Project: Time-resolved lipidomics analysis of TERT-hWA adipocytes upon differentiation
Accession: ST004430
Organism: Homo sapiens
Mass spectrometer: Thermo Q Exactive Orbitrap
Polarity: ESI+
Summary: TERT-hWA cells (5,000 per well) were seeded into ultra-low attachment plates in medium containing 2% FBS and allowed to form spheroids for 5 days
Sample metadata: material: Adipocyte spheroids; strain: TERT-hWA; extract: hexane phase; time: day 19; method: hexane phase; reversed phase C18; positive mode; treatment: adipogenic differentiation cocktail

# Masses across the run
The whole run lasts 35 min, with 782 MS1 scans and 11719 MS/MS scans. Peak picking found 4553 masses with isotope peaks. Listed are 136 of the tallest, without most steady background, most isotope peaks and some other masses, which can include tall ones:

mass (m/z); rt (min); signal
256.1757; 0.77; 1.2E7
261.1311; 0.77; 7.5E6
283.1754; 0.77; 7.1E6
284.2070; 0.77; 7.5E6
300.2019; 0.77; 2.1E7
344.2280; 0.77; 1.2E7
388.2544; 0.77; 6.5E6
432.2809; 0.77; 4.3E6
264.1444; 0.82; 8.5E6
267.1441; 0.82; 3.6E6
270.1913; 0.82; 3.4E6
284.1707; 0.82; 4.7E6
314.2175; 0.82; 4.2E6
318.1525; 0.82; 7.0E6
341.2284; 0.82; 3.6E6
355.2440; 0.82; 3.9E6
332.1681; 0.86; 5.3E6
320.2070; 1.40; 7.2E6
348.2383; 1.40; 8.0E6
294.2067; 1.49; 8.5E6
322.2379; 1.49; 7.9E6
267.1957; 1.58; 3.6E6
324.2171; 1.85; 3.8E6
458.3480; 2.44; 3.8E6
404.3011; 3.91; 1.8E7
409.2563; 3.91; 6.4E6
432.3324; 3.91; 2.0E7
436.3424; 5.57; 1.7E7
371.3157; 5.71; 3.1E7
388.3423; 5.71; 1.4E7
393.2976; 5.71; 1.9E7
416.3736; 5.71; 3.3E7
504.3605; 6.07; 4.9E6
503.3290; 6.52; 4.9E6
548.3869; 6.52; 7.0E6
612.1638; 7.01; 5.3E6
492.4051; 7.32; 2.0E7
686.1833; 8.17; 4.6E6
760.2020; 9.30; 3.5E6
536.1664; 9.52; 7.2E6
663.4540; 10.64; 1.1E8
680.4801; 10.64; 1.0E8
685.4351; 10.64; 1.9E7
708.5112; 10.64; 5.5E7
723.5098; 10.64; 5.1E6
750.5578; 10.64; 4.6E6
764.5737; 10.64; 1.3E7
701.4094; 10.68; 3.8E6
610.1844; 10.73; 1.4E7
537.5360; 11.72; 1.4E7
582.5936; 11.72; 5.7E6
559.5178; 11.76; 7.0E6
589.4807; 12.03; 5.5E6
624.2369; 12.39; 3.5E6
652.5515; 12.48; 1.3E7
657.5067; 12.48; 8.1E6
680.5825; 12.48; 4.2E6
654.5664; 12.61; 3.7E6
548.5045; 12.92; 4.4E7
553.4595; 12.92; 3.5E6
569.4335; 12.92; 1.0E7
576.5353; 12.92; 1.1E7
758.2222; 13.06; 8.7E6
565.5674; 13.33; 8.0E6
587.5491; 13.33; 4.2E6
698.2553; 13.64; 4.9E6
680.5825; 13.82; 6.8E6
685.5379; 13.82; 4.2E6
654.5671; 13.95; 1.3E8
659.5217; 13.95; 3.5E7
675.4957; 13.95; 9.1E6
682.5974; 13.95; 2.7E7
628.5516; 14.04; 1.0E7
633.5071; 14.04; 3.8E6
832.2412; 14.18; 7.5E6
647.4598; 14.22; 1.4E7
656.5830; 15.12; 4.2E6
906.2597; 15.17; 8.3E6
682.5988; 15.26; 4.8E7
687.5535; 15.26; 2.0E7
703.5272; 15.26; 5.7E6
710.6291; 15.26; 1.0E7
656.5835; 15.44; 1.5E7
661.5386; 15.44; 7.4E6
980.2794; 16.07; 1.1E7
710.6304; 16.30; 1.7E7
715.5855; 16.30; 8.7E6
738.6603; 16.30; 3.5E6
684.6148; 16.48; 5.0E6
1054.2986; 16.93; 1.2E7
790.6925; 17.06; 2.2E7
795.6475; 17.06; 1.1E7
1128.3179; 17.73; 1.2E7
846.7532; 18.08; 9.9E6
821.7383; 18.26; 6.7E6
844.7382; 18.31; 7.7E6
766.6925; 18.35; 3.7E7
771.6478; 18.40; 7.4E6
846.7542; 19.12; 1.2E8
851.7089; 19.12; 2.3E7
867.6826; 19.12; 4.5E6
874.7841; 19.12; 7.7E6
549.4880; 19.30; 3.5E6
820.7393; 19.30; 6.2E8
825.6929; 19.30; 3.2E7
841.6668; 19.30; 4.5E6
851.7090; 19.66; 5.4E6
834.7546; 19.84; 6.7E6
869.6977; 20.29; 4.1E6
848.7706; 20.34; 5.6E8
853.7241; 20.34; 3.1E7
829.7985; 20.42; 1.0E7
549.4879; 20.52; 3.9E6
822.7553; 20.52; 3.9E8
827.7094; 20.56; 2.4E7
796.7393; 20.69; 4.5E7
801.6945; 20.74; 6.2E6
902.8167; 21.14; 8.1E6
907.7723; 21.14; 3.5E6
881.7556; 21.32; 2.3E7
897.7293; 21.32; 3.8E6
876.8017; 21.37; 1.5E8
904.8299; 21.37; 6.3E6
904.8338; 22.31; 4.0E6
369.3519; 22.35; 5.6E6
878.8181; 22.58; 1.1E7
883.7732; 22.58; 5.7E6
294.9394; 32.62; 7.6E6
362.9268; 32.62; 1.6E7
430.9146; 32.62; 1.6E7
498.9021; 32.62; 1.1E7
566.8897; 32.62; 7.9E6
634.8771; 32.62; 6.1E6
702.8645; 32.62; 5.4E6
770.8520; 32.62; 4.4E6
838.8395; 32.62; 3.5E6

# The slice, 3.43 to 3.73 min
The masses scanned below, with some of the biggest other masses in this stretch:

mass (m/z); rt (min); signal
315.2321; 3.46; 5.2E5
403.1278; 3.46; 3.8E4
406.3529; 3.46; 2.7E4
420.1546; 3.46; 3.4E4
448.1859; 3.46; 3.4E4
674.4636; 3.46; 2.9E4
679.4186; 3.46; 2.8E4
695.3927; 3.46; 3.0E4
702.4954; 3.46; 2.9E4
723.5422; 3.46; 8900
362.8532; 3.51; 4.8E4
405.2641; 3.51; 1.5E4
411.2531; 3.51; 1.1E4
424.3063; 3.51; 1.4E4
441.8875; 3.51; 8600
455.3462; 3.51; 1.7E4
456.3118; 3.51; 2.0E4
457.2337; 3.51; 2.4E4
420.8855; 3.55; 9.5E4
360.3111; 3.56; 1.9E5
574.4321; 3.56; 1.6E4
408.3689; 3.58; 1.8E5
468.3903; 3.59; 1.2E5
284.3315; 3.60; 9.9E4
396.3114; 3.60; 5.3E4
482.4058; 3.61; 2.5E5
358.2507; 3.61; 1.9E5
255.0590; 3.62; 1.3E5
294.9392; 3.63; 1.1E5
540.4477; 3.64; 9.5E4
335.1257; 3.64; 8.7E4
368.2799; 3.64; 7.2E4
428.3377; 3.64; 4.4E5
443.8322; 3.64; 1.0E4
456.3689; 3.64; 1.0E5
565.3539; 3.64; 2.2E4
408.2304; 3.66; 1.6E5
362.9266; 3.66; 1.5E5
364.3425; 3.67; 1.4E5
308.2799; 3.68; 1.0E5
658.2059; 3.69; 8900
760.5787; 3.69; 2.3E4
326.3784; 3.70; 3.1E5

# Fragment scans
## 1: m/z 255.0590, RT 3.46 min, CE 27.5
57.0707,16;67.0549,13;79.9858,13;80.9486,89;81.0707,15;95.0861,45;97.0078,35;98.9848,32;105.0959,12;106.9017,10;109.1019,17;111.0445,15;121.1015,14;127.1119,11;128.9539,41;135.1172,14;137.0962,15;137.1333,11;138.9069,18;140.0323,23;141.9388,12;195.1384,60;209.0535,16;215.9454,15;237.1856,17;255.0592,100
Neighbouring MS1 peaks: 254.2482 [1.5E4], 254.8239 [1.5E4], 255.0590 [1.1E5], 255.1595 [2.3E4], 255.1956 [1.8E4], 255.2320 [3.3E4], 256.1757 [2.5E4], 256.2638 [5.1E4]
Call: Not annotated. The spectrum may be mixed.

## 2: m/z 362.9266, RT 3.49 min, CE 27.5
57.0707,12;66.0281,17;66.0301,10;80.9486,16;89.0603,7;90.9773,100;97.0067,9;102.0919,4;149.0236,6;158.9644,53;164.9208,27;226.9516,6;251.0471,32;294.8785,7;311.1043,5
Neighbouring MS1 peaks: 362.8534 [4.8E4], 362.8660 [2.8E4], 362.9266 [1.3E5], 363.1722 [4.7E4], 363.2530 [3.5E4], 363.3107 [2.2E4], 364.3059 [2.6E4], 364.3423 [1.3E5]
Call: Likely salt cluster ion. Confidence 0.94. The spectrum may be mixed.

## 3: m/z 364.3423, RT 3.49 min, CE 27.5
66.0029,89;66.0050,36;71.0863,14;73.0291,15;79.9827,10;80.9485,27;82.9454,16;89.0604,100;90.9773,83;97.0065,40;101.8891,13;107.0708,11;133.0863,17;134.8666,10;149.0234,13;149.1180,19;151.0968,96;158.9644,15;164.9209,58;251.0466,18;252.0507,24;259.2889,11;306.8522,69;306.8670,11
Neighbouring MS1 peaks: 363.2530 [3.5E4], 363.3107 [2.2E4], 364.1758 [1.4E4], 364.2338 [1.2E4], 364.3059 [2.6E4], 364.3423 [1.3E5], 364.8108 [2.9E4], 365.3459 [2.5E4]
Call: [M+NH4]+ of C20H42O4; a weak lead is 2-[2-(2-tetradecoxyethoxy)ethoxy]ethanol, CCCCCCCCCCCCCCOCCOCCOCCO or something close to it. Some main peaks are unassigned, so the spectrum may be mixed. The spectrum may be mixed.

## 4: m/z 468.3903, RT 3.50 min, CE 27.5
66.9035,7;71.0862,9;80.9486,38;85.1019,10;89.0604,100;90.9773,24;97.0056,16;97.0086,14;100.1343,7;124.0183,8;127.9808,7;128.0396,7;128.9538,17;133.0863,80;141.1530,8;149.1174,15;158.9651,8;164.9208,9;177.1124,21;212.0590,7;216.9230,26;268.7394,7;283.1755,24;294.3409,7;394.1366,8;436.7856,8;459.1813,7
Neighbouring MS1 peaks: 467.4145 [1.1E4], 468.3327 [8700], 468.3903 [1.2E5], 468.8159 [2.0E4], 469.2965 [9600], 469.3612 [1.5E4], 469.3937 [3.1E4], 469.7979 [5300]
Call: Ion C24H54NO7+, likely [M+NH4]+ of C24H50O7; structure open. Confidence 0.77. Likely class: Organooxygen compounds.
Possible structures for C24H50O7 [M+NH4]+ (probability):
Hexaethylene glycol monododecyl ether, CCCCCCCCCCCCOCCOCCOCCOCCOCCOCCO 0.19
something else 0.81
Annotated peaks:
71.0862 = C5H11+
85.1019 = C6H13+
149.1174 = C7H17O3+
283.1755 = C12H27O7+ (C12H27N lost)

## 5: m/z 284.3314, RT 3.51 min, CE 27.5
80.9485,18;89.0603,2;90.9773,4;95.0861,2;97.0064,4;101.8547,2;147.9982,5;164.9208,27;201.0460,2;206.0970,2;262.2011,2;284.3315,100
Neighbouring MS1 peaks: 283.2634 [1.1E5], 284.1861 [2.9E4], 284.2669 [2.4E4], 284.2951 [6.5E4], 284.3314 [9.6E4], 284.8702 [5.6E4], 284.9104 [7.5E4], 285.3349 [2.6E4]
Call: Unknown. The spectrum may be mixed.

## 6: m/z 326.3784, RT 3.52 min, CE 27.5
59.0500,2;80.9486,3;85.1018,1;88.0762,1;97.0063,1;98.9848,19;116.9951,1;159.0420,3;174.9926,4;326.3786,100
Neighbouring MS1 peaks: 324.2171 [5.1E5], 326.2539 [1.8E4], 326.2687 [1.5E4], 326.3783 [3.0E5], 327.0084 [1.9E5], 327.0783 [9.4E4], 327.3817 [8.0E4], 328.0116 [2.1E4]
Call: Best ion formula, uncertain: C22H48N+. This spectrum alone may not be enough to confirm it.

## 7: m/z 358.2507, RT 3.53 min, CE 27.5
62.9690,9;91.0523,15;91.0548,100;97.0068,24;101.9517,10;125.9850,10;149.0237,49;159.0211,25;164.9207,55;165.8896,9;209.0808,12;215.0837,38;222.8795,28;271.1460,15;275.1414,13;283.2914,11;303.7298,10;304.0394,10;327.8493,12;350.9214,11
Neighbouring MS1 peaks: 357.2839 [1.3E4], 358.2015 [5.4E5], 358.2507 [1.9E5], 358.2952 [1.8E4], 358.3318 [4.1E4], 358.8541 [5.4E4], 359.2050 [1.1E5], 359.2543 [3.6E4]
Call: [M+Na]+ of C24H33N; a weak lead is Droprenilamine, CC(CC1CCCCC1)NCCC(c1ccccc1)c1ccccc1 or something close to it. Confidence 0.57. The spectrum may be mixed.
Possible structures for C24H33N [M+Na]+ (probability):
Droprenilamine, CC(CC1CCCCC1)NCCC(c1ccccc1)c1ccccc1 0.33
something else 0.67
Annotated peaks:
91.0548 = C7H7+

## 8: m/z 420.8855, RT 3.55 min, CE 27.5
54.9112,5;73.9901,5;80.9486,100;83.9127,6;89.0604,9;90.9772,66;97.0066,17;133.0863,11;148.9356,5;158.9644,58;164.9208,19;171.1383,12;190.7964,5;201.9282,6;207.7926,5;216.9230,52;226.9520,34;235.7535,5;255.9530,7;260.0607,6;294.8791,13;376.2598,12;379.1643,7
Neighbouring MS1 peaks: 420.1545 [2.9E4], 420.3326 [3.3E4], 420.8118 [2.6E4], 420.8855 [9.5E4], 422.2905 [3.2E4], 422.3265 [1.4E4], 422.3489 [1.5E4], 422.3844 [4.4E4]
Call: Likely inorganic or metal-containing ion. Confidence 0.80.

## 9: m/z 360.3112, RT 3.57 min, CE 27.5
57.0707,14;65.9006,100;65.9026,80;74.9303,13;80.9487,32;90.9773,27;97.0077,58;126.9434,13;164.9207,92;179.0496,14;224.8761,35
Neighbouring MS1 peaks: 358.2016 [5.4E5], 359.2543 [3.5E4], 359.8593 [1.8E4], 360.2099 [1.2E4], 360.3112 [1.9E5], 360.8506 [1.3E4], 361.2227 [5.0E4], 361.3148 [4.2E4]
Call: Best ion formula, uncertain: C20H42NO4+. This ion alone may not settle the call. Some main peaks are unassigned, so the spectrum may be mixed.

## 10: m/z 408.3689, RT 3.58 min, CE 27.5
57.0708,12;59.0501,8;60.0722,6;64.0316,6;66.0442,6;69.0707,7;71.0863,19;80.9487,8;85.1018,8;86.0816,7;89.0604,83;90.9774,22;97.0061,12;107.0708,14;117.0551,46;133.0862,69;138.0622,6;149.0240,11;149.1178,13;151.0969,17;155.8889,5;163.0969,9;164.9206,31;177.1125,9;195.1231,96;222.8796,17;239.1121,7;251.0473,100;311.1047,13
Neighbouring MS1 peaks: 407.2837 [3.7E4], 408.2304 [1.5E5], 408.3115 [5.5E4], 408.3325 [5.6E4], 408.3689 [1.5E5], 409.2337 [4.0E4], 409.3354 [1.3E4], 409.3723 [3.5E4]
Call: Best ion formula, uncertain: C22H50NO5+. Confidence 0.64. The spectrum may be mixed.
Possible structures for C22H46O5 [M+NH4]+ (probability):
2-[2-[2-(2-tetradecoxyethoxy)ethoxy]ethoxy]ethanol, CCCCCCCCCCCCCCOCCOCCOCCOCCO 0.39
CCCCCCCCCCCCC(C)OCCOCCOCCOCCO (in silico) 0.03
something else 0.58
Annotated peaks:
57.0708 = C4H9+
59.0501 = C3H7O+
69.0707 = C5H9+
71.0863 = C5H11+
85.1018 = C6H13+
107.0708 = C4H11O3+
117.0551 = C5H9O3+
149.1178 = C7H17O3+
151.0969 = C6H15O4+
163.0969 = C7H15O4+
195.1231 = C8H19O5+

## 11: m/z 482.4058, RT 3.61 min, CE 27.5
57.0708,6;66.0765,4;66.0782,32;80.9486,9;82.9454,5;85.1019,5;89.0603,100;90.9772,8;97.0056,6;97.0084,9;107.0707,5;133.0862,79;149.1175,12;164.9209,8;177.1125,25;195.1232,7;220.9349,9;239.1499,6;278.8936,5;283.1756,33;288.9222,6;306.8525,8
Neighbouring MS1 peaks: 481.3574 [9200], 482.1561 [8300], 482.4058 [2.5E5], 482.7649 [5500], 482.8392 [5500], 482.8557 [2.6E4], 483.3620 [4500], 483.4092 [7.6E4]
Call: Ion C25H56NO7+, likely [M+NH4]+ of C25H52O7; structure open. Confidence 0.86. Likely class: Organooxygen compounds.
Possible structures for C25H52O7 [M+NH4]+ (probability):
CCCCCCCCCCCCCOCCOCCOCCOCCOCCOCCO 0.27
CCCCCCCCCCCC(C)OCCOCCOCCOCCOCCOCCO (in silico) 0.08
something else 0.65
Annotated peaks:
57.0708 = C4H9+
85.1019 = C6H13+
107.0707 = C4H11O3+
149.1175 = C7H17O3+
195.1232 = C8H19O5+
239.1499 = C10H23O6+
283.1756 = C12H27O7+ (C13H29N lost)

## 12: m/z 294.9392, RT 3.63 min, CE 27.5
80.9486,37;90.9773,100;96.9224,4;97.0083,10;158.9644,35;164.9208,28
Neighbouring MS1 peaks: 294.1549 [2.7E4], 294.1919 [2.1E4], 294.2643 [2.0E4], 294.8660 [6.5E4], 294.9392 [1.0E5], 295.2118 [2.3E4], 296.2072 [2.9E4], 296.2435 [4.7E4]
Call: Likely salt cluster ion. Confidence 0.80. The spectrum may be mixed.

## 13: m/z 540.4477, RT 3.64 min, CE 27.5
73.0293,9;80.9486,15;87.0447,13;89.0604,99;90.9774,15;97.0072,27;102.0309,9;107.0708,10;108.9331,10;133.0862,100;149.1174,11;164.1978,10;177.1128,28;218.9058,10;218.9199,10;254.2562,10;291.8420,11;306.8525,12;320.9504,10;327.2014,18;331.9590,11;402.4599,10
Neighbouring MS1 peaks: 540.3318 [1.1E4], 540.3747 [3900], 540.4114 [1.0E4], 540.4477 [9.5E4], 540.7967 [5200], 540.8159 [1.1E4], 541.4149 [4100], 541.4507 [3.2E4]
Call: [M+NH4]+ of C28H58O8; a weak lead is CCCCCCCCCCCCCCOCCOCCOCCOCCOCCOCCOCCO or something close to it. Confidence 0.53. Likely class: Organooxygen compounds. A better scan would help confirm this.
Annotated peaks:
73.0293 = C3H5O2+
87.0447 = C4H7O2+
107.0708 = C4H11O3+
149.1174 = C7H17O3+

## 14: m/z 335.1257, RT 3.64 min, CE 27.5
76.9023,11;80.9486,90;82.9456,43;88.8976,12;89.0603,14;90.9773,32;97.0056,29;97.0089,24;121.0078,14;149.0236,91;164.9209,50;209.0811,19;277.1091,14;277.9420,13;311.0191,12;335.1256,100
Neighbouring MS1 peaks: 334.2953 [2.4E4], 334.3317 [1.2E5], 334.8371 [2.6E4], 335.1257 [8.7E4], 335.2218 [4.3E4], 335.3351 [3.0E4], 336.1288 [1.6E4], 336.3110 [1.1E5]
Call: The ion is C19H20NaO4+. This ion alone may not settle the call. Some main peaks are unassigned, so the spectrum may be mixed. The spectrum may be mixed.

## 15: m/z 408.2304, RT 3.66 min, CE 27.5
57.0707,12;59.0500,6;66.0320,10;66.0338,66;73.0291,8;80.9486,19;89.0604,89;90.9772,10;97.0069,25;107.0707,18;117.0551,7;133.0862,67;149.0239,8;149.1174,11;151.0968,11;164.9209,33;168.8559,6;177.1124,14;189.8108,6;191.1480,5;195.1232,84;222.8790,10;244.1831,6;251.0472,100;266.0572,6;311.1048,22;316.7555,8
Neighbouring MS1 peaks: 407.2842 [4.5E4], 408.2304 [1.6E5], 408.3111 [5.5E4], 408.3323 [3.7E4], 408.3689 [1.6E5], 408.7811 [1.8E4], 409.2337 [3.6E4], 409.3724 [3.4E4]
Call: Fragments with one fitting formula: 149.1174 C7H17O3+, 133.0862 C6H13O3+, 117.0551 C5H9O3+, 107.0707 C4H11O3+, 89.0604 C4H9O2+, 73.0291 C3H5O2+, 66.0338 C4H4N+. Often a marker: 133.0862 (polyethylene glycol unit), 89.0604 (polyethylene glycol unit); isomers are possible. The spectrum may be mixed.

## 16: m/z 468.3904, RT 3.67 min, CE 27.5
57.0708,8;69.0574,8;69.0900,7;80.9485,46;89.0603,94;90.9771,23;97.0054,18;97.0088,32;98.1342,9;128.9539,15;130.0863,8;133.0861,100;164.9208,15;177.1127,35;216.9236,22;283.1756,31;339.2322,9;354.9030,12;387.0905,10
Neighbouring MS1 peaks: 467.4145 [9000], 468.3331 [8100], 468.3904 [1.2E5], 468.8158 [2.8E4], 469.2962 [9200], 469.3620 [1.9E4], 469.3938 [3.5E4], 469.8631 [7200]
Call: Ion C24H54NO7+, likely [M+NH4]+ of C24H50O7; structure open. Confidence 0.77. Likely class: Organooxygen compounds.
Possible structures for C24H50O7 [M+NH4]+ (probability):
Hexaethylene glycol monododecyl ether, CCCCCCCCCCCCOCCOCCOCCOCCOCCOCCO 0.19
something else 0.81
Annotated peaks:
57.0708 = C4H9+
283.1756 = C12H27O7+ (C12H27N lost)

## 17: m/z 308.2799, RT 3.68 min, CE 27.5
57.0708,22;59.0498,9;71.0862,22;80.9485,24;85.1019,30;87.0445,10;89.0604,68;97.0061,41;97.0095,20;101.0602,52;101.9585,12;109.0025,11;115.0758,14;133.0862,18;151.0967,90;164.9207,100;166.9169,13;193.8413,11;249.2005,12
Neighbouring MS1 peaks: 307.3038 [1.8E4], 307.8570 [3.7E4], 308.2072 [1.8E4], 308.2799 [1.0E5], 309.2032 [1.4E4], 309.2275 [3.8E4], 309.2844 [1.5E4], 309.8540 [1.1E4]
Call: Ion C16H38NO4+, likely [M+NH4]+ of C16H34O4; structure open. Confidence 0.84. Likely class: Organooxygen compounds.
Possible structures for C16H34O4 [M+NH4]+ (probability):
2-[2-(2-decoxyethoxy)ethoxy]ethanol, CCCCCCCCCCOCCOCCOCCO 0.21
2-[2-(2-decan-2-yloxyethoxy)ethoxy]ethanol, CCCCCCCCC(C)OCCOCCOCCO 0.16
2-[2-[2-(3-methylnonoxy)ethoxy]ethoxy]ethanol, CCCCCCC(C)CCOCCOCCOCCO 0.03
2-[2-(2-decan-3-yloxyethoxy)ethoxy]ethanol, CCCCCCCC(CC)OCCOCCOCCO 0.03
something else 0.57
Annotated peaks:
57.0708 = C4H9+
59.0498 = C3H7O+
71.0862 = C5H11+
85.1019 = C6H13+
87.0445 = C4H7O2+
101.0602 = C5H9O2+
115.0758 = C6H11O2+
151.0967 = C6H15O4+ (C10H23N lost)

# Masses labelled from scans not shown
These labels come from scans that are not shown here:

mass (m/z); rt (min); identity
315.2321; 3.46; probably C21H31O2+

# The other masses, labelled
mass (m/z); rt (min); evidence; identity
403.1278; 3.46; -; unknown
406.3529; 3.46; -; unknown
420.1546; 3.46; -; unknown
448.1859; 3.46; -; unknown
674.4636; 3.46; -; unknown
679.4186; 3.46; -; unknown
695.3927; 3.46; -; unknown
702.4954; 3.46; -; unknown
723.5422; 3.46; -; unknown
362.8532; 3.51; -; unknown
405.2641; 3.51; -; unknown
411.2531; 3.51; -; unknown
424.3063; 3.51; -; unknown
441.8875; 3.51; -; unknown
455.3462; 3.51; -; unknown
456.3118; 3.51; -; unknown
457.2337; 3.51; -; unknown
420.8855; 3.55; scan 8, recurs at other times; probably an inorganic or metal-containing ion (perhaps background, or a peak's tail)
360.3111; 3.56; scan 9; tentatively C20H42NO4+ (the spectrum may be mixed)
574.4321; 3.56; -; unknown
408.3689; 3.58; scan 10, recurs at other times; tentatively C22H50NO5+ (the spectrum may be mixed) (perhaps background, or a peak's tail)
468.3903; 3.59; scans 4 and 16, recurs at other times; probably C24H50O7 [M+NH4]+ (perhaps background, or a peak's tail)
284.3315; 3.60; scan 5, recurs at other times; unknown (perhaps background, or a peak's tail)
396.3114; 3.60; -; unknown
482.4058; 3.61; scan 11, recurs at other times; probably C25H52O7 [M+NH4]+ (perhaps background, or a peak's tail)
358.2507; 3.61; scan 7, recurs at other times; tentatively Droprenilamine or an isomer, C24H33N [M+Na]+ (the spectrum may be mixed) (perhaps background, or a peak's tail)
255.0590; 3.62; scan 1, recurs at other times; unknown (perhaps background, or a peak's tail)
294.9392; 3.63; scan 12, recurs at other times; probably a salt cluster ion (perhaps background, or a peak's tail)
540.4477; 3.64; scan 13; tentatively CCCCCCCCCCCCCCOCCOCCOCCOCCOCCOCCOCCO or an isomer, C28H58O8 [M+NH4]+, usually a lab contaminant
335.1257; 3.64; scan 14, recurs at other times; probably C19H20NaO4+ (the spectrum may be mixed) (perhaps background, or a peak's tail)
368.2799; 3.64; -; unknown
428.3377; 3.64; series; probably an ethoxylated polymer, one of a series with steps of C2H4O
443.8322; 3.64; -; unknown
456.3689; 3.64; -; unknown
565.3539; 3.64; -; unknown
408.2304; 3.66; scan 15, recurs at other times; unknown (perhaps background, or a peak's tail)
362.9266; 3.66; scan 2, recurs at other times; probably a salt cluster ion (perhaps background, or a peak's tail)
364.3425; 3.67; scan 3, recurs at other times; tentatively 2-[2-(2-tetradecoxyethoxy)ethoxy]ethanol or an isomer, C20H42O4 [M+NH4]+ (the spectrum may be mixed), usually a lab contaminant (perhaps background, or a peak's tail)
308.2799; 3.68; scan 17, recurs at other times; probably C16H34O4 [M+NH4]+ (perhaps background, or a peak's tail)
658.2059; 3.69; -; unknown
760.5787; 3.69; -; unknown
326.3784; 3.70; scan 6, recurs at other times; tentatively C22H48N+ (perhaps background, or a peak's tail)